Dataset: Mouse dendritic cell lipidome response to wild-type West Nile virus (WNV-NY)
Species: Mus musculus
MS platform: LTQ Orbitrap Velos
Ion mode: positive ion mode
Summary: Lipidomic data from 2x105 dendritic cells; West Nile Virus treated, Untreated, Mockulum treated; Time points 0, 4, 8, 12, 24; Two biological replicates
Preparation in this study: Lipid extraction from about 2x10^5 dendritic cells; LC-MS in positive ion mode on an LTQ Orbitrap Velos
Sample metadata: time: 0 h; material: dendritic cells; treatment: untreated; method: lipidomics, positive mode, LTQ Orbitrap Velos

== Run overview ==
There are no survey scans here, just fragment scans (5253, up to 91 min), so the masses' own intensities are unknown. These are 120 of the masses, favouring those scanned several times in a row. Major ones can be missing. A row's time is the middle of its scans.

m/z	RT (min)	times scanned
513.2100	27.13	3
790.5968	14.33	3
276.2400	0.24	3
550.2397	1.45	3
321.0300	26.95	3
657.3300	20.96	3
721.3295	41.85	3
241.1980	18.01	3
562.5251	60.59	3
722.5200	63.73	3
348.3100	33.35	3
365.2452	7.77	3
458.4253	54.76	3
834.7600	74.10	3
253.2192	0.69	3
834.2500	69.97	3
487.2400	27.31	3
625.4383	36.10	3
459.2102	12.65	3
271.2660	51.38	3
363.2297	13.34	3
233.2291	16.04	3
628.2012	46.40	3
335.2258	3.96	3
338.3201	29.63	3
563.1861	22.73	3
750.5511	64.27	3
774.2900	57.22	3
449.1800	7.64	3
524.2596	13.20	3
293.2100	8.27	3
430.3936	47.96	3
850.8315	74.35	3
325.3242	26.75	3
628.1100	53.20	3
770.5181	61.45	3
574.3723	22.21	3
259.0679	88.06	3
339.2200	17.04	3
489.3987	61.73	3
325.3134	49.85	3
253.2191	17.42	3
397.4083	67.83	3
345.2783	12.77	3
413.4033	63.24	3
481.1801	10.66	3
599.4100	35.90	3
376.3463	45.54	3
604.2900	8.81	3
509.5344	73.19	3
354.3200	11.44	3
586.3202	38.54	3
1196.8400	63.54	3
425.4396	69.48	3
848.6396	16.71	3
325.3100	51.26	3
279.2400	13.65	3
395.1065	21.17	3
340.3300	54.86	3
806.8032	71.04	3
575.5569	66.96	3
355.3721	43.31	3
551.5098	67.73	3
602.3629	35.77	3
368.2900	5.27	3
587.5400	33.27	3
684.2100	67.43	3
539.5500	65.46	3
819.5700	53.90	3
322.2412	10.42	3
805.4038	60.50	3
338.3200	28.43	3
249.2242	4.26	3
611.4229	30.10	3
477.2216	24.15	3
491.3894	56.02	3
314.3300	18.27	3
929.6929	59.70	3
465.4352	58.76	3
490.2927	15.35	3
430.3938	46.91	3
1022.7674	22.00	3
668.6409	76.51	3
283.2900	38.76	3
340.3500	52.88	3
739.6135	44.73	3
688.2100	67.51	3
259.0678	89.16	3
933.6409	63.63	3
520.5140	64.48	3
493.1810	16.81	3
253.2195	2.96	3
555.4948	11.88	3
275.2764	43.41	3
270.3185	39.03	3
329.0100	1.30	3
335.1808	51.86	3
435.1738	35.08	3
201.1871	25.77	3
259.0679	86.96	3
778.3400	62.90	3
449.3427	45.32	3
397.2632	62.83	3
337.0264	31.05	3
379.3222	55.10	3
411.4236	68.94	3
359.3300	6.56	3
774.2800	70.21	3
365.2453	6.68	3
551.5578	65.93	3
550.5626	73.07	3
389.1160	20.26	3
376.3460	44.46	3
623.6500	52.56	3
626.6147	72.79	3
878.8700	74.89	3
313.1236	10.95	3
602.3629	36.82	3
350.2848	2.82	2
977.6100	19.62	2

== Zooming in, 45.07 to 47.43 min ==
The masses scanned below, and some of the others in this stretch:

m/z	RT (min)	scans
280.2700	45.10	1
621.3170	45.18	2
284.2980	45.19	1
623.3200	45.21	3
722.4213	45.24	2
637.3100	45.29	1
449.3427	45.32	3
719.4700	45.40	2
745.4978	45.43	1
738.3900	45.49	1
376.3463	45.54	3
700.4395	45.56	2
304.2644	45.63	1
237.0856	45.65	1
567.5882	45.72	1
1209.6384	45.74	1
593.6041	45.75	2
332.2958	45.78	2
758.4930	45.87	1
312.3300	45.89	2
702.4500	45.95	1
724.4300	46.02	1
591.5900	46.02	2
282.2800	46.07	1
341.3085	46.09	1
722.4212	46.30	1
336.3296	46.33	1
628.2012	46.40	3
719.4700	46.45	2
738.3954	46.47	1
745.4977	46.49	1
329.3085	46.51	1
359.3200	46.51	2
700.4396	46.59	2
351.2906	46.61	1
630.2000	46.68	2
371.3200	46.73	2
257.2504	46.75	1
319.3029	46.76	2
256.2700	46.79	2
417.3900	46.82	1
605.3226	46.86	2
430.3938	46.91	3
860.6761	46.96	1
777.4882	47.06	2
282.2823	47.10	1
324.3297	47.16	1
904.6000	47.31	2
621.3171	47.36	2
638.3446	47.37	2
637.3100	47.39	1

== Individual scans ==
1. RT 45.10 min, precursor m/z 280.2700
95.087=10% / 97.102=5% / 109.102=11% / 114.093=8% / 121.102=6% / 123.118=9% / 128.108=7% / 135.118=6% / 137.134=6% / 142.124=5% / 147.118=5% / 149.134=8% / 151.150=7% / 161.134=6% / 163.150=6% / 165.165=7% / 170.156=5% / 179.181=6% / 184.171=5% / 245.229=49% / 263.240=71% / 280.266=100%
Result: No confident match or formula.

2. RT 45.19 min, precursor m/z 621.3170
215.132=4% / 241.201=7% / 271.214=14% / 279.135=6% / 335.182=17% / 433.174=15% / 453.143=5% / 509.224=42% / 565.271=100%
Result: Composition C33H51O7P2+; not identified further. A better scan would help confirm this. Some main peaks are unassigned, so the spectrum may be mixed.

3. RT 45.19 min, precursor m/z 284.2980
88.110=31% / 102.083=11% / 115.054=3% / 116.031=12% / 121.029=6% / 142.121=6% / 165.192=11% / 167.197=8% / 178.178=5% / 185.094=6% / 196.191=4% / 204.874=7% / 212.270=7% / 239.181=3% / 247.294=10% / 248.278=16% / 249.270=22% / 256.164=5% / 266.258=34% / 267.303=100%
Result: Ion formula probably C18H38NO+.

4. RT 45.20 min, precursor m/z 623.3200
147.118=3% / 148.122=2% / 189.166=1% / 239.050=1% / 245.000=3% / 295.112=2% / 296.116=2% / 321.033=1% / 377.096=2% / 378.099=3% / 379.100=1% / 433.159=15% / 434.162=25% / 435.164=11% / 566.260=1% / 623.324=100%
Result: Ion formula probably C33H51O7P2+. The selected precursor is its M+2 isotope peak.

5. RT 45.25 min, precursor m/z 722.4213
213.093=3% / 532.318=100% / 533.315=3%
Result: [M+Na]+ of C42H57N3O6; best candidate, uncertain: Antioxidant TH-1790, Cc1cc(C(C)(C)C)c(O)c(C)c1Cn1c(=O)n(Cc2c(C)cc(C(C)(C)C)c(O)c2C)c(=O)n(Cc2c(C)cc(C(C)(C)C)c(O)c2C)c1=O. A better scan would help confirm this.
Structure candidates for C42H57N3O6 [M+Na]+, most likely first: Antioxidant TH-1790, Cc1cc(C(C)(C)C)c(O)c(C)c1Cn1c(=O)n(Cc2c(C)cc(C(C)(C)C)c(O)c2C)c(=O)n(Cc2c(C)cc(C(C)(C)C)c(O)c2C)c1=O, p=0.53 | CCc1cc(Cn2c(=O)n(Cc3cc(CC)c(O)c(C(C)(C)C)c3)c(=O)n(Cc3cc(CC)c(O)c(C(C)(C)C)c3)c2=O)cc(C(C)(C)C)c1O, p=0.03 | CC(C)c1cc(Cn2c(=O)n(Cc3cc(C(C)C)c(O)c(C(C)C)c3)c(=O)n(Cc3cc(C(C)C)c(O)c(C(C)C)c3)c2=O)cc(C(C)C)c1O, p=0.03 | something else, p=0.41
Assigned peaks: 532.318 C30H43N3NaO4+

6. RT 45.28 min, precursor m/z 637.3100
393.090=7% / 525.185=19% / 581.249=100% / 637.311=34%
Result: Losses from the precursor: C4H8 to 581.249. Formula candidates: C29H49O15+ 0.35.

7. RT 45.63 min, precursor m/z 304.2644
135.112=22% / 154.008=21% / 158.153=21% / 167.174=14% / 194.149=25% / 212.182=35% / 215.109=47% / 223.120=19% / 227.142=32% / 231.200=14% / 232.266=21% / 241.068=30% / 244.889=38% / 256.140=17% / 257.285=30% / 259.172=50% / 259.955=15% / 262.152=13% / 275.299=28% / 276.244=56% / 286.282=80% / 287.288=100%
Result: Composition C18H35NNaO+; not identified further. Another ion of the same compound would help confirm this. Some main peaks are unassigned, so the spectrum may be mixed.

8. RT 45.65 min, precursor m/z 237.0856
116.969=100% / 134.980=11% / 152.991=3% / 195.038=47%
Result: Reads as calcium adduct ion (CaC8H21O3S+).

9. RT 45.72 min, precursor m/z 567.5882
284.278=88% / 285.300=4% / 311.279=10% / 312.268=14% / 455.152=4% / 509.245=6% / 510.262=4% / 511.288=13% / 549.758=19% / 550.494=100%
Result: Ion formula probably C36H75N2O2+. A better scan would help confirm this. Some main peaks are unassigned, so the spectrum may be mixed.

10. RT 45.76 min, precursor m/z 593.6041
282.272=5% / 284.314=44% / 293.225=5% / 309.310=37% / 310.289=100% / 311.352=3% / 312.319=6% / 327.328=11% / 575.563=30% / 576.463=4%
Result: [M+H]+ of C38H76N2O2; probably CCCCCCCCCCCCCCCCCC(=O)NCCNC(=O)CCCCCCCCCCCCCCCCC or a near isomer. Likely class: Fatty Acyls. A better scan would help confirm this.
Assigned peaks: 327.328 C21H43O2+

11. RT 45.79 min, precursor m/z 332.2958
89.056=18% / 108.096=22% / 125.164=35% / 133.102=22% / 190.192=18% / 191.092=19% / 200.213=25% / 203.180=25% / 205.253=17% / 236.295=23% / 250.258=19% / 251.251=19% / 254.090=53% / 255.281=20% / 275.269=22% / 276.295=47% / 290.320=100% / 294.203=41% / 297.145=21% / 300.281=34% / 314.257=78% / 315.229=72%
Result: Low-mass fragments fit 133.102 C10H13+.

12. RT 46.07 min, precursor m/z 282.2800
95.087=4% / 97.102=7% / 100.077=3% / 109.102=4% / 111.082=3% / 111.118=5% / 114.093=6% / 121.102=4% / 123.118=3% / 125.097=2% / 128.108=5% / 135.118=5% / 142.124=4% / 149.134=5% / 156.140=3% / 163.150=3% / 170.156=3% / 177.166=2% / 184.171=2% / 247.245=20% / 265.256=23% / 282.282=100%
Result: A weak lead: FA 18:1 amide, C18H35NO, [M+H]+.
Assigned peaks: 95.087 C7H11+ | 97.102 C7H13+ | 100.077 C5H10NO+ | 109.102 C8H13+ | 111.082 C7H11O+ | 111.118 C8H15+ | 114.093 C6H12NO+ | 121.102 C9H13+ | 123.118 C9H15+ | 125.097 C8H13O+ | 128.108 C7H14NO+ | 135.118 C10H15+ | 142.124 C8H16NO+ | 149.134 C11H17+ | 156.140 C9H18NO+ | 170.156 C10H20NO+ | 184.171 C11H22NO+ (loss of C7H14) | 247.245 C18H31+ (loss of H2O + NH3) | 265.256 C18H33O+ (loss of NH3) | 282.282 C18H36NO+ (precursor)

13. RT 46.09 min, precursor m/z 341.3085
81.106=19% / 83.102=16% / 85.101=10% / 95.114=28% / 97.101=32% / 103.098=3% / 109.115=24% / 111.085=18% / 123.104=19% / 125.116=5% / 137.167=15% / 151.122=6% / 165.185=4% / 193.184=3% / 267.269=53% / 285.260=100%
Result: Ion formula probably C21H41O3+.

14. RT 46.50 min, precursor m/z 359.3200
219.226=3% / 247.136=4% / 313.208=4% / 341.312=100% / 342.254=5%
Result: Losses from the precursor: H2O to 341.312. Formula candidates: C21H43O4+ 0.74. Top candidate: [M+H]+ of C21H42O4.

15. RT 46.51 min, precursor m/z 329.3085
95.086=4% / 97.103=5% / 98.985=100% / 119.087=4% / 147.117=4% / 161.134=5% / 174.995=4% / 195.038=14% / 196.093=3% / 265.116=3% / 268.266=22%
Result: Ion formula probably C20H41O3+. Another ion of the same compound would help confirm this. Some main peaks are unassigned, so the spectrum may be mixed.

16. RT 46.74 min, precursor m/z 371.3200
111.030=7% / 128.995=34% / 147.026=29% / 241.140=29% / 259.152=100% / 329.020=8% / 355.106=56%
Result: Composition C22H43O4+; not identified further. A better scan would help confirm this. Some main peaks are unassigned, so the spectrum may be mixed.

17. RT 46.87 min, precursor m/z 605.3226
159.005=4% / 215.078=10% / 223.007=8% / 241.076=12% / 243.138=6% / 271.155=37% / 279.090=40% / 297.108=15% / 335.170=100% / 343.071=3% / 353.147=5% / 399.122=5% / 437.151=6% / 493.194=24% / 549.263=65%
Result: [M+H]+ of C33H50O6P2, probably Bis (2,4-di-tert-butylphenyl) pentaerythritol diphosphite, CC(C)(C)c1ccc(OP2OCC3(CO2)COP(Oc2ccc(C(C)(C)C)cc2C(C)(C)C)OC3)c(C(C)(C)C)c1. Likely class: Benzene and substituted derivatives. A better scan would help confirm this.
Structure candidates for C33H50O6P2 [M+H]+, most likely first: Bis (2,4-di-tert-butylphenyl) pentaerythritol diphosphite, CC(C)(C)c1ccc(OP2OCC3(CO2)COP(Oc2ccc(C(C)(C)C)cc2C(C)(C)C)OC3)c(C(C)(C)C)c1, p=0.73 | something else, p=0.27
Assigned peaks: 241.076 C8H19O4P2+ | 353.147 C18H27O3P2+ | 493.194 C25H35O6P2+ | 549.263 C29H43O6P2+ (loss of C4H8)

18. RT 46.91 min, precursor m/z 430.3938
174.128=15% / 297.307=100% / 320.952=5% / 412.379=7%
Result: Ion C25H52NO4+, likely [M+H]+ of C25H51NO4; structure open. A better scan would help confirm this.
Structure candidates for C25H51NO4 [M+H]+, most likely first: CCCCCCCCCCCCCCCC(=O)OC(C)CN(CC(C)O)CC(C)O (in silico), p=0.16 | something else, p=0.84
Assigned peaks: 174.128 C12H16N+ | 412.379 C25H50NO3+ (loss of H2O)

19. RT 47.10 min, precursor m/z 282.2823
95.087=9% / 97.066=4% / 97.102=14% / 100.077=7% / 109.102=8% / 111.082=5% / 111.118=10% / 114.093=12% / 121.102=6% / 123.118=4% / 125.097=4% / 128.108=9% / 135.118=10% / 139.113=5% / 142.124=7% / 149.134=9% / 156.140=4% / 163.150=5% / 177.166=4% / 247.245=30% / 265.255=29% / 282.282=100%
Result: A weak lead: FA 18:1 amide, C18H35NO, [M+H]+.
Assigned peaks: 95.087 C7H11+ | 97.066 C6H9O+ | 97.102 C7H13+ | 100.077 C5H10NO+ | 109.102 C8H13+ | 111.082 C7H11O+ | 111.118 C8H15+ | 114.093 C6H12NO+ | 121.102 C9H13+ | 123.118 C9H15+ | 125.097 C8H13O+ | 128.108 C7H14NO+ | 135.118 C10H15+ | 139.113 C9H15O+ | 142.124 C8H16NO+ | 149.134 C11H17+ | 156.140 C9H18NO+ | 247.245 C18H31+ (loss of H2O + NH3) | 265.255 C18H33O+ (loss of NH3) | 282.282 C18H36NO+ (precursor)

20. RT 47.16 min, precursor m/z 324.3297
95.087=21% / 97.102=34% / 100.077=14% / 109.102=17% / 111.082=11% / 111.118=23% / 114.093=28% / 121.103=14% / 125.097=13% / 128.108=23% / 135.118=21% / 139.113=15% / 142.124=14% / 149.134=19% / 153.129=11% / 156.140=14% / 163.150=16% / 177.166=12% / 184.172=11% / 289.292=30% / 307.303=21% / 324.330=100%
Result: Ion C21H42NO+, likely [M+H]+ of C21H41NO; structure open.
Assigned peaks: 95.087 C7H11+ | 97.102 C7H13+ | 100.077 C5H10NO+ | 109.102 C8H13+ | 111.082 C7H11O+ | 111.118 C8H15+ | 114.093 C6H12NO+ | 121.103 C9H13+ | 125.097 C8H13O+ | 128.108 C7H14NO+ | 135.118 C10H15+ | 139.113 C9H15O+ | 142.124 C8H16NO+ | 149.134 C11H17+ | 153.129 C10H17O+ | 156.140 C9H18NO+ | 163.150 C12H19+ | 177.166 C13H21+ | 184.172 C11H22NO+ | 289.292 C21H37+ (loss of H2O + NH3) | 307.303 C21H39O+ (loss of NH3) | 324.330 C21H42NO+ (precursor)

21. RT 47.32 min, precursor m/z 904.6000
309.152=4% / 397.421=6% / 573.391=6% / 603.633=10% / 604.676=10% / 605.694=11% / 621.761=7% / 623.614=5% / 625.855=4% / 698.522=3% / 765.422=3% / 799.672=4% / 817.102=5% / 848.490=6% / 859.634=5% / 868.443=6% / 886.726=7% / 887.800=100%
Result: Ion formula probably C47H87NO13P+. Some main peaks are unassigned, so the spectrum may be mixed.

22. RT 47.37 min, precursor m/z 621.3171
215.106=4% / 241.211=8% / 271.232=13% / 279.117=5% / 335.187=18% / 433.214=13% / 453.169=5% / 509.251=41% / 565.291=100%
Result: Ion C33H51O7P2+, likely [M+H]+ of C33H50O7P2; structure open. A better scan would help confirm this.
Structure candidates for C33H50O7P2 [M+H]+, most likely first: CC(C)(C)c1ccc(OP2OCC3(CO2)COP(=O)(Oc2ccc(C(C)(C)C)cc2C(C)(C)C)OC3)c(C(C)(C)C)c1, p=0.29 | CC(C)(C)c1ccc(OP2(=O)OCC3(CO2)COP(=O)(c2ccc(C(C)(C)C)cc2C(C)(C)C)OC3)c(C(C)(C)C)c1 (in silico), p=0.03 | something else, p=0.68
Assigned peaks: 271.232 C16H31O3+ | 565.291 C30H47O6P2+ (loss of C3H4O)

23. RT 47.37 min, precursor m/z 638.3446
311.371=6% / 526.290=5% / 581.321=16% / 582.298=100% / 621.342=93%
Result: Ion formula probably C33H54NO7P2+. Another ion of the same compound would help confirm this.
Assigned peaks: 311.371 C22H47+ | 526.290 C27H46NO5P2+ | 581.321 C31H51O6P2+ (loss of C2H3NO)

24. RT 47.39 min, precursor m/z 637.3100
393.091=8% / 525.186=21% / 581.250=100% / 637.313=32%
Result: Losses from the precursor: C4H8 to 581.250. Formula candidates: C29H49O15+ 0.30.

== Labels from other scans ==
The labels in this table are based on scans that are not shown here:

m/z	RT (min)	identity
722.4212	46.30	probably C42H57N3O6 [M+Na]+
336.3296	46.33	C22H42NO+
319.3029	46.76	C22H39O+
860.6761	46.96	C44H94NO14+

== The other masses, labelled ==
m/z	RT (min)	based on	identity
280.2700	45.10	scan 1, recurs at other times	unassigned (perhaps background, or a peak's tail)
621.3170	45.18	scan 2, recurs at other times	probably C33H51O7P2+ (the spectrum may be mixed) (perhaps background, or a peak's tail)
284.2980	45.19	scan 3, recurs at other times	tentatively C18H38NO+ (perhaps background, or a peak's tail)
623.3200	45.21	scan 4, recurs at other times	perhaps an isotope peak of C33H51O7P2+ (perhaps background, or a peak's tail)
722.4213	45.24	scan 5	tentatively Antioxidant TH-1790, C42H57N3O6 [M+Na]+, usually a lab contaminant
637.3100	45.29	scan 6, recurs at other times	unassigned (perhaps background, or a peak's tail)
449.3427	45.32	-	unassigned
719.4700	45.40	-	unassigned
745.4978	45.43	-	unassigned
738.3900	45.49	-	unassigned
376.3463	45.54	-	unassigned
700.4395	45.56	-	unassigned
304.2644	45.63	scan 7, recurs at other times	probably C18H35NNaO+ (the spectrum may be mixed) (perhaps background, or a peak's tail)
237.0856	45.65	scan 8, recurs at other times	probably a calcium adduct ion (perhaps background, or a peak's tail)
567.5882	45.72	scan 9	tentatively C36H75N2O2+ (the spectrum may be mixed)
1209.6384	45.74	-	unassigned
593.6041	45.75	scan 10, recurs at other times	likely CCCCCCCCCCCCCCCCCC(=O)NCCNC(=O)CCCCCCCCCCCCCCCCC or an isomer, C38H76N2O2 [M+H]+, usually a lab contaminant (perhaps background, or a peak's tail)
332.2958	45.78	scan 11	unassigned
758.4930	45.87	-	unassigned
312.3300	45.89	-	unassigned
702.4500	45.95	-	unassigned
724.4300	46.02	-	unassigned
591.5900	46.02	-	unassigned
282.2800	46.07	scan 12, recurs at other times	tentatively FA 18:1 amide, C18H35NO [M+H]+, usually a lab contaminant (perhaps background, or a peak's tail)
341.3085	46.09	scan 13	tentatively C21H41O3+
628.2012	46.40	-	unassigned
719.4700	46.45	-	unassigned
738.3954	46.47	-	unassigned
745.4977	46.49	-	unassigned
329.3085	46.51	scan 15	tentatively C20H41O3+ (the spectrum may be mixed)
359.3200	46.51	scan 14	unassigned
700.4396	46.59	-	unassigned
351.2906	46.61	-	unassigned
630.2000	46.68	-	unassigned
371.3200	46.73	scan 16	probably C22H43O4+ (the spectrum may be mixed)
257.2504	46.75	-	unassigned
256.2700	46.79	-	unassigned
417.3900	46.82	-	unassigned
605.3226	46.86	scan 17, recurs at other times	likely Bis (2,4-di-tert-butylphenyl) pentaerythritol diphosphite, C33H50O6P2 [M+H]+, usually a lab contaminant (perhaps background, or a peak's tail)
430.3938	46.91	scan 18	probably C25H51NO4 [M+H]+
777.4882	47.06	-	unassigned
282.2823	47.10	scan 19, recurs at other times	tentatively FA 18:1 amide, C18H35NO [M+H]+, usually a lab contaminant (perhaps background, or a peak's tail)
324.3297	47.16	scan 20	probably C21H41NO [M+H]+
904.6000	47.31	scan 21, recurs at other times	tentatively C47H87NO13P+ (the spectrum may be mixed) (perhaps background, or a peak's tail)
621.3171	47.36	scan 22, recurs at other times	probably C33H50O7P2 [M+H]+ (perhaps background, or a peak's tail)
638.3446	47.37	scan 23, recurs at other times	tentatively C33H54NO7P2+ (perhaps background, or a peak's tail)
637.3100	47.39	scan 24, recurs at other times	unassigned (perhaps background, or a peak's tail)